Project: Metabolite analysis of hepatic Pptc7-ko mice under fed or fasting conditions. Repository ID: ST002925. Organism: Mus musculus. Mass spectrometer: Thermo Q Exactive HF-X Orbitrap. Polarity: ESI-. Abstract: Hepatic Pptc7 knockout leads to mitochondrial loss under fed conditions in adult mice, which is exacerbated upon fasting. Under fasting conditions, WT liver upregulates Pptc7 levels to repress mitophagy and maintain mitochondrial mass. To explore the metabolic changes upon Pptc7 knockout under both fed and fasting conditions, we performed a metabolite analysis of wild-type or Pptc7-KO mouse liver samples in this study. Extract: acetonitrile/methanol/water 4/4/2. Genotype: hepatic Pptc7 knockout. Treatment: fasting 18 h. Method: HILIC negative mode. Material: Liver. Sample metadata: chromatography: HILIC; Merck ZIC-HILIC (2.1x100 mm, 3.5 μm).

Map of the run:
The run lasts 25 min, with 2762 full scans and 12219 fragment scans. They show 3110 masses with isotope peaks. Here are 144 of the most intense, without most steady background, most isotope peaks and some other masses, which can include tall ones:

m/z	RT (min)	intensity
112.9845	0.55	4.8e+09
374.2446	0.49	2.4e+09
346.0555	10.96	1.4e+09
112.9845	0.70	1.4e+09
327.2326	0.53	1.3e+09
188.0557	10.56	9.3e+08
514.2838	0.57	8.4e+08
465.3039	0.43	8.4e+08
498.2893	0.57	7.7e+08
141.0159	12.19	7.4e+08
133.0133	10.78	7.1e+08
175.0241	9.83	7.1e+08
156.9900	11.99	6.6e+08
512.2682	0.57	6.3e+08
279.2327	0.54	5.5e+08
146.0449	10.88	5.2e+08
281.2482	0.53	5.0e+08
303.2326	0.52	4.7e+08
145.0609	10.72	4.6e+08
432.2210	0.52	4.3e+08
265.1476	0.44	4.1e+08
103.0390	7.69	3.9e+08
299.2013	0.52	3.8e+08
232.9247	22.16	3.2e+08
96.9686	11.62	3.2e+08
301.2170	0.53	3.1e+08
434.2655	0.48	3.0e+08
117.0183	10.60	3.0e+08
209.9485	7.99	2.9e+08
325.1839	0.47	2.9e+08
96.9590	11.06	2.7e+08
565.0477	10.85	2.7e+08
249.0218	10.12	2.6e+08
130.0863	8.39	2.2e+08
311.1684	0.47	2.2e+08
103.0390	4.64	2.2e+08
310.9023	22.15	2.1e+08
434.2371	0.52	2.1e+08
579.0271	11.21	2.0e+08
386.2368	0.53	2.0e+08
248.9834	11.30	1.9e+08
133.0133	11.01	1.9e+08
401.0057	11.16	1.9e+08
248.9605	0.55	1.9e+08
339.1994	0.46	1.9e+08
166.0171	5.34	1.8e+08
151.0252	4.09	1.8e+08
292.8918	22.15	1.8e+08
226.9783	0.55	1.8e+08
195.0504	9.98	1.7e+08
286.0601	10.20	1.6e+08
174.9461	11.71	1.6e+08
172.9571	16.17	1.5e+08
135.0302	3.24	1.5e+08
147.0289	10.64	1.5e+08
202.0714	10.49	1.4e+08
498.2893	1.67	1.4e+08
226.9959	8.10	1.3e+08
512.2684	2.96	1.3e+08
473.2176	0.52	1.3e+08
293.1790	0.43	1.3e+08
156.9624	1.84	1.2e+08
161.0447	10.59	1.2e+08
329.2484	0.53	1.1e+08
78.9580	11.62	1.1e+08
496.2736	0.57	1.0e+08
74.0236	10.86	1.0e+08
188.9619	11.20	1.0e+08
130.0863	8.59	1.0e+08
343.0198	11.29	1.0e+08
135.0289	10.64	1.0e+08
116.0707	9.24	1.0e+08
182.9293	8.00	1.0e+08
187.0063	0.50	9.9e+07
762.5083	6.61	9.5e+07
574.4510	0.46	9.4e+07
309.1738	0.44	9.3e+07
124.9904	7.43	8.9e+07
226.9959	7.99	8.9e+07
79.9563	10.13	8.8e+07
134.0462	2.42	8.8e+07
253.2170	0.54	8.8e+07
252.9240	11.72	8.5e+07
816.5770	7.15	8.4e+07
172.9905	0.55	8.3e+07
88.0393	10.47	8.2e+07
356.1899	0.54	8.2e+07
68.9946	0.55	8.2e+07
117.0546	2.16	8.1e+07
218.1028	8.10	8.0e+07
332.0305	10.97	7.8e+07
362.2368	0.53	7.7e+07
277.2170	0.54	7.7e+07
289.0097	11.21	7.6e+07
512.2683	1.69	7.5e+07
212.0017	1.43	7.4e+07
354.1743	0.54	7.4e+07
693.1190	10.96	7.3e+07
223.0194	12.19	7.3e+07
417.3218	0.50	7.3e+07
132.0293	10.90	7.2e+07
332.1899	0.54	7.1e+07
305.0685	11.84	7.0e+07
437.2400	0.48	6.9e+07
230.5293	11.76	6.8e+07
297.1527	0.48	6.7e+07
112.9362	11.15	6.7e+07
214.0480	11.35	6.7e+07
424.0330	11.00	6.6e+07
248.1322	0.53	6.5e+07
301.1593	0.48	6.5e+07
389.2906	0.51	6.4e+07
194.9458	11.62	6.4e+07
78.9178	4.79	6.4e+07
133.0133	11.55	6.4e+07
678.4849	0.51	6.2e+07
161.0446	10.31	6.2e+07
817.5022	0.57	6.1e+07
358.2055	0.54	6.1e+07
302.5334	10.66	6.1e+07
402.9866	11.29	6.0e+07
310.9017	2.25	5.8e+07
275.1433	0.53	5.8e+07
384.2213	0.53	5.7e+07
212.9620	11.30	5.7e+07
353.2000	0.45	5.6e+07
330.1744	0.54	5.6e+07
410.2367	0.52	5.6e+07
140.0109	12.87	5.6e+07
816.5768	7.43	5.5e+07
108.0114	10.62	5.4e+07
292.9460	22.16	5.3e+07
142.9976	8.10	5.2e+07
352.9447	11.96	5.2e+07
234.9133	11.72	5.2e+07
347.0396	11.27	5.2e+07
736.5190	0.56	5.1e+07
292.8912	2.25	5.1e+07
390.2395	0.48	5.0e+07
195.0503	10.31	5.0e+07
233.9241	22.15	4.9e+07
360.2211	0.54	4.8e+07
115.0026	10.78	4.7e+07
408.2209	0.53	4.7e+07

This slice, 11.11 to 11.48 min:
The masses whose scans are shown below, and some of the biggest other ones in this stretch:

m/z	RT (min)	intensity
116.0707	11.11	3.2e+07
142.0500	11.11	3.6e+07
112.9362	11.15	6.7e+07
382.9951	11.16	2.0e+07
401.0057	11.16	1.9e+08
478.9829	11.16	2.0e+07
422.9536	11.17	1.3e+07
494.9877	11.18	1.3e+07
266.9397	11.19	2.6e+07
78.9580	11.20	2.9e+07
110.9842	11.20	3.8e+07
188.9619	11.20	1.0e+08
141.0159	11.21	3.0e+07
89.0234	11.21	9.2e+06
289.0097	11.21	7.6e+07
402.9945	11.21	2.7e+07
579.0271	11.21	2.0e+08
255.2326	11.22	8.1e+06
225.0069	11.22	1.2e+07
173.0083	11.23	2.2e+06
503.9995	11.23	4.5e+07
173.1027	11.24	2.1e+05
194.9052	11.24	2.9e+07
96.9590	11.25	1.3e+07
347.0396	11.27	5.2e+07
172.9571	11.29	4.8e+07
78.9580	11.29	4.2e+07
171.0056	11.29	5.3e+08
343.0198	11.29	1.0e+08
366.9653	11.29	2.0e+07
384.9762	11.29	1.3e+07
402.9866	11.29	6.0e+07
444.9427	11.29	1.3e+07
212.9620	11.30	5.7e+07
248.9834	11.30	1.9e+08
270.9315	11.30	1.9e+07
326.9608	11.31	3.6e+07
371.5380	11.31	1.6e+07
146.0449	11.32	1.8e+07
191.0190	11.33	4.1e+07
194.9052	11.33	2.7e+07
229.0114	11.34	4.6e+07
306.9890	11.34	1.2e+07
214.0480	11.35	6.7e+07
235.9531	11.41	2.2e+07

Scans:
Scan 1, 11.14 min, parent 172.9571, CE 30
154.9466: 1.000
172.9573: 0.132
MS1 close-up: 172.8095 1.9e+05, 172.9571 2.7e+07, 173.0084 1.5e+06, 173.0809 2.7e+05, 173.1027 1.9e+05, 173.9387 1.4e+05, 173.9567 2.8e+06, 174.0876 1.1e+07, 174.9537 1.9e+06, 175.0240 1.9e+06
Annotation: Likely inorganic or metal-containing ion. Estimated probability 0.80.

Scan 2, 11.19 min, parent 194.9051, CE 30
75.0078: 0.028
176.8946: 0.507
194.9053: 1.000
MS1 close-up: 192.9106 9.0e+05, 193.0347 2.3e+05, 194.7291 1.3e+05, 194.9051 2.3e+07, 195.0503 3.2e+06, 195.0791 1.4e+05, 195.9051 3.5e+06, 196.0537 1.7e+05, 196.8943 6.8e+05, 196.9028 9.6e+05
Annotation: Likely inorganic or metal-containing ion. A better scan would help confirm this. Estimated probability 0.78.

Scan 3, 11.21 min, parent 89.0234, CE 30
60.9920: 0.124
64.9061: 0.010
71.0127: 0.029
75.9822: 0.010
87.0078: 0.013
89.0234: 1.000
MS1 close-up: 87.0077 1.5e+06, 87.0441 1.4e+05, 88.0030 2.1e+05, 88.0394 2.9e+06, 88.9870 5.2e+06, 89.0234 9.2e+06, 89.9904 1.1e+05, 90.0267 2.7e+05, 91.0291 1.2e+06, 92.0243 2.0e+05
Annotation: Mass differences fit H2O to 71.0127, C2H4 to 60.9920. No formula scored well. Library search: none.

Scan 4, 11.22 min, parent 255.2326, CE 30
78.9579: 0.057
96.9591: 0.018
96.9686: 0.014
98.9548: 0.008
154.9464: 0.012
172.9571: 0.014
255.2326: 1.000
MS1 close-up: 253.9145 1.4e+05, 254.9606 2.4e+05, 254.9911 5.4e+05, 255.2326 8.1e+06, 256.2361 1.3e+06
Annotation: Tentative composition C16H31O2-.

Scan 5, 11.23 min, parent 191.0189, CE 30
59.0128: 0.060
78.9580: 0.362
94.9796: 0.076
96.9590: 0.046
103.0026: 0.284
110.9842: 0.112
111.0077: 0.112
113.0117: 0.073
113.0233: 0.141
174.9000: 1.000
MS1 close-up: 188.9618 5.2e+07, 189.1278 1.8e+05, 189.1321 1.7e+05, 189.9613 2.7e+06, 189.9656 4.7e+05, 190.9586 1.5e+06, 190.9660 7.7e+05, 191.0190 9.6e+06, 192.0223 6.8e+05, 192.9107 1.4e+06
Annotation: Likely formula C6H8O7 ([M-H]-, ion C6H7O7-). Much of the strong signal is not assigned to this ion.

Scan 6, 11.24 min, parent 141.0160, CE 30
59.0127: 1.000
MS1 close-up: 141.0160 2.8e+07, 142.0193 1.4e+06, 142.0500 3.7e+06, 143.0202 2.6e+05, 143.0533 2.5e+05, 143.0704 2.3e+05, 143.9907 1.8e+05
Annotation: Composition CH5N2O6-; not identified further. Possibly formed in the source. Much of the strong signal is not assigned to this ion.

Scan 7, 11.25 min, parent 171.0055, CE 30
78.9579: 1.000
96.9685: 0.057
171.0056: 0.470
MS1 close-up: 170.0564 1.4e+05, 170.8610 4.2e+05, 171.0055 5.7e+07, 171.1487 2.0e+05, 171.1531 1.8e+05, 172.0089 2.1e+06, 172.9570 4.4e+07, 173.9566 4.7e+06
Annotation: [M-H]- of C3H9O6P, probably Glycerol 3-phosphate, O=P(O)(O)OCC(O)CO. Estimated probability 0.74. Likely class: Glycerophospholipids.
Structure candidates for C3H9O6P [M-H]-, most likely first: Glycerol 3-phosphate, O=P(O)(O)OCC(O)CO: 74% | Glycerol 2-phosphate, O=P(O)(O)OC(CO)CO: 6% | not listed: 20%
Peaks: 78.9579 = O3P- metaphosphate | 96.9685 = H2O4P- dihydrogen phosphate | 171.0056 = C3H8O6P- precursor

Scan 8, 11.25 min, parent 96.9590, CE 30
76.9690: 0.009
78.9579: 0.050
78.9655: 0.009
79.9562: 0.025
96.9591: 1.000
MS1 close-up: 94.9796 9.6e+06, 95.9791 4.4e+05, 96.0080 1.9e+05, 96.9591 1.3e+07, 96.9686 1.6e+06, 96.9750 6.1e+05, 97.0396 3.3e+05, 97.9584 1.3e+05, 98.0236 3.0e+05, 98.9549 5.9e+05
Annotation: Likely inorganic or metal-containing ion. Estimated probability 0.80.

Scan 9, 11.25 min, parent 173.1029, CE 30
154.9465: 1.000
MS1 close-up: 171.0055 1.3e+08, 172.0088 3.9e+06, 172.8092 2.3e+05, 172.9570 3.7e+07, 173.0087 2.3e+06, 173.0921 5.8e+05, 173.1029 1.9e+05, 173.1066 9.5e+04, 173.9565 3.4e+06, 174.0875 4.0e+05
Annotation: Likely formula C6H14N4O2 ([M-H]-, ion C6H13N4O2-). Much of the strong signal is not assigned to this ion. The spectrum may be mixed.

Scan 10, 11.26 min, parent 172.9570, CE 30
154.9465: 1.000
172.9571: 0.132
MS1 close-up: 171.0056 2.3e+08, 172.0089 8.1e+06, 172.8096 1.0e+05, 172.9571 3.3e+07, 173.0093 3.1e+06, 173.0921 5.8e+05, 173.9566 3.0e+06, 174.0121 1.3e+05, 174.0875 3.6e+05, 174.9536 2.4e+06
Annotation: Likely inorganic or metal-containing ion. Estimated probability 0.80.

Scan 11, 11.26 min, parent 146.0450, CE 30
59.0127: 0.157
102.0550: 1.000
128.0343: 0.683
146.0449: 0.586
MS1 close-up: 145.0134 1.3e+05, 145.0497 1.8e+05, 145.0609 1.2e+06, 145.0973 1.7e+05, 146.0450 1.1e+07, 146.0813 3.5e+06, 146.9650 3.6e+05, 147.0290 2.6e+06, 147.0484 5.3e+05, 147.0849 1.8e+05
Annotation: [M-H]- of C5H9NO4, probably glutamic acid, NC(CCC(=O)O)C(=O)O. Estimated probability 0.87. Likely class: Carboxylic acids and derivatives.
Structure candidates for C5H9NO4 [M-H]-, most likely first: glutamic acid, NC(CCC(=O)O)C(=O)O: 87% | not listed: 13%
Peaks: 59.0127 = C2H3O2- acetate or sugar cross-ring ion | 102.0550 = C4H8NO2- loss of CO2 | 128.0343 = C5H6NO3- loss of H2O | 146.0449 = C5H8NO4- precursor

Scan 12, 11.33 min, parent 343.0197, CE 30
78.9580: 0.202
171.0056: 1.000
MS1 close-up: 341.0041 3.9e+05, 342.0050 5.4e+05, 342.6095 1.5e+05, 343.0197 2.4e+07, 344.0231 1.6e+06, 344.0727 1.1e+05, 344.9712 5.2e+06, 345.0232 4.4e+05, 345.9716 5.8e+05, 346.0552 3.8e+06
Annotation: Elutes with scan 7, and together they fit one molecule, C3H9O6P, as [M-H]- there and [2M-H]- here. The ion is then C6H17O12P2-.
Peaks: 78.9580 = O3P- | 171.0056 = C3H8O6P-

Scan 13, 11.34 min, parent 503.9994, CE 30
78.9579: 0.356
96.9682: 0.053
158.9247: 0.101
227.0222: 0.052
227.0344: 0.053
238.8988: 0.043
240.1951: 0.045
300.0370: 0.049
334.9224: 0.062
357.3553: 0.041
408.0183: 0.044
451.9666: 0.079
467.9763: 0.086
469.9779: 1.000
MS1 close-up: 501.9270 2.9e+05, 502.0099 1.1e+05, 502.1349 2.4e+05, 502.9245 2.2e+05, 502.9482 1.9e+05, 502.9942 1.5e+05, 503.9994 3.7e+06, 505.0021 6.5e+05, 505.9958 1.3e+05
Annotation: Likely inorganic or metal-containing ion. A better scan would help confirm this. Estimated probability 0.78.

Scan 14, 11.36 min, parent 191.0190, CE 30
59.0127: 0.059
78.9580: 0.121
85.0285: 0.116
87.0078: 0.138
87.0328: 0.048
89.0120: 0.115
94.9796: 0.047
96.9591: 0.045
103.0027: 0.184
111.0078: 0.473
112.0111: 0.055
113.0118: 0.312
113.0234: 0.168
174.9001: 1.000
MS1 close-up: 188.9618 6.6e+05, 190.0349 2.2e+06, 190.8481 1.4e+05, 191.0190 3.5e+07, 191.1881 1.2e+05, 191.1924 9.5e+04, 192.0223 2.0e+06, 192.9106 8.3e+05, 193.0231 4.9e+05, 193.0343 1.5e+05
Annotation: Likely formula C6H8O7 ([M-H]-, ion C6H7O7-). Much of the strong signal is not assigned to this ion.

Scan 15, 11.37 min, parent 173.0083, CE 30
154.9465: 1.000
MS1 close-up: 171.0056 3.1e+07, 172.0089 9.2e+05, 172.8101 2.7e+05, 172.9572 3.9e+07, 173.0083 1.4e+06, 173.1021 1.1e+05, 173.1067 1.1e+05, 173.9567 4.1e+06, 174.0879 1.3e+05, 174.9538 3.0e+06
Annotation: Composition C6H5O6-; not identified further. Another ion of the same compound would help confirm this. Much of the strong signal is not assigned to this ion. The spectrum may be mixed.

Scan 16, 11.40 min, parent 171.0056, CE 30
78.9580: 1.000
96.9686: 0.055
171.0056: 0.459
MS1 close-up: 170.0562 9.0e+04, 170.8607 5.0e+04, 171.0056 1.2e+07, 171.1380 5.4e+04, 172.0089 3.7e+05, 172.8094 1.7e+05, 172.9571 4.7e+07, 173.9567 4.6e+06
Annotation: [M-H]- of C3H9O6P, probably Glycerol 3-phosphate, O=P(O)(O)OCC(O)CO. Estimated probability 0.74. Likely class: Glycerophospholipids.
Structure candidates for C3H9O6P [M-H]-, most likely first: Glycerol 3-phosphate, O=P(O)(O)OCC(O)CO: 74% | Glycerol 2-phosphate, O=P(O)(O)OC(CO)CO: 6% | not listed: 20%
Peaks: 78.9580 = O3P- metaphosphate | 96.9686 = H2O4P- dihydrogen phosphate | 171.0056 = C3H8O6P- precursor

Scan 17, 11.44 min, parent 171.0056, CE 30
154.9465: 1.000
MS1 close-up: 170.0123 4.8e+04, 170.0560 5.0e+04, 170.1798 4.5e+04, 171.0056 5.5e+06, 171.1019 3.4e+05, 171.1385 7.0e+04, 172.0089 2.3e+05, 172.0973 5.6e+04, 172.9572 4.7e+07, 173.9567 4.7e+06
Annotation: Likely inorganic or metal-containing ion. Estimated probability 0.80.

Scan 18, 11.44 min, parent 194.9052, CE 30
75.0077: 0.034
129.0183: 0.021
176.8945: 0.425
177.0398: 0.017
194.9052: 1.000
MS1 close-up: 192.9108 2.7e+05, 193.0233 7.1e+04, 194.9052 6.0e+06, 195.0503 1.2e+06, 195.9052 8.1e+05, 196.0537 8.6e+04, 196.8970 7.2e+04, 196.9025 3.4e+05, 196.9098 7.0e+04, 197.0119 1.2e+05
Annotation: Likely inorganic or metal-containing ion. A better scan would help confirm this. Estimated probability 0.78.

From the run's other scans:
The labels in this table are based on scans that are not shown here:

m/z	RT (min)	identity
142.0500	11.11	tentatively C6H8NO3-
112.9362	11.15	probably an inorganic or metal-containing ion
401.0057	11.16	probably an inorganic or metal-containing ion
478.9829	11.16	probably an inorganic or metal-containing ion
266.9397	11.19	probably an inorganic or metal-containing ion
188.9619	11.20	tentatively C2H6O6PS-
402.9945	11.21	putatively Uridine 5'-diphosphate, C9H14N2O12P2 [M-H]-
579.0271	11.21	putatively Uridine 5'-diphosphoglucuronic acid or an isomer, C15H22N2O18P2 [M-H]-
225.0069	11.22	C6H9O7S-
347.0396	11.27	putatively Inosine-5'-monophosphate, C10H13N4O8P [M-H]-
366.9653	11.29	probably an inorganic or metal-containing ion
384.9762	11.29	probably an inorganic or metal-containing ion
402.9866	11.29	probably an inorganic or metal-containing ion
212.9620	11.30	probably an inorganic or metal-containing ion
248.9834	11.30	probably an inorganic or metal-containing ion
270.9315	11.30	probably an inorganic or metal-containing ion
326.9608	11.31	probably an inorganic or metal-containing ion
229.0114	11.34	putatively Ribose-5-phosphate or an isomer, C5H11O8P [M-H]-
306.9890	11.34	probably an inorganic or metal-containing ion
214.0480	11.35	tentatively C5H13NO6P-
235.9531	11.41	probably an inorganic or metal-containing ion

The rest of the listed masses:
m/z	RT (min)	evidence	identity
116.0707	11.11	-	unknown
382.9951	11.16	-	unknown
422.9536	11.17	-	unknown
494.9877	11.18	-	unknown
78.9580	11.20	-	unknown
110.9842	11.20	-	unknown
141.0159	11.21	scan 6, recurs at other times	probably CH5N2O6- (the spectrum may be mixed) (perhaps background, or a peak's tail)
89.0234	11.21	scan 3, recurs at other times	unknown (perhaps background, or a peak's tail)
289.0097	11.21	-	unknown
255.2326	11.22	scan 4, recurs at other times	tentatively C16H31O2- (perhaps background, or a peak's tail)
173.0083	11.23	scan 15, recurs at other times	probably C6H5O6- (the spectrum may be mixed) (perhaps background, or a peak's tail)
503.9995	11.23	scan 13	probably an inorganic or metal-containing ion
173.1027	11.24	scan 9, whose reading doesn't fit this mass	unknown
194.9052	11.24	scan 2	probably an inorganic or metal-containing ion
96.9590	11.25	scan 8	probably an inorganic or metal-containing ion
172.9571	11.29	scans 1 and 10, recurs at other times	probably an inorganic or metal-containing ion (perhaps background, or a peak's tail)
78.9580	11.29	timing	probably an in-source fragment of the molecule that gives 171.0056 (likely Glycerol 3-phosphate)
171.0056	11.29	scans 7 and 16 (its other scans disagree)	likely Glycerol 3-phosphate, C3H9O6P [M-H]-
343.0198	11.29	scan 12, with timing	probably [2M-H]- of the molecule that gives 171.0056 (likely Glycerol 3-phosphate)
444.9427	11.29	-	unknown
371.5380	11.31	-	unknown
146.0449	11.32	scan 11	likely glutamic acid, C5H9NO4 [M-H]-
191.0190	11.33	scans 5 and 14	probably C6H8O7 [M-H]- (the spectrum may be mixed)
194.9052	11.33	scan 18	probably an inorganic or metal-containing ion

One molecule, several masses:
- At 11.29 min, 3 masses probably come from one molecule, likely Glycerol 3-phosphate (C3H9O6P): 171.0056 [M-H]-, 343.0198 [2M-H]- and 78.9580 fragment.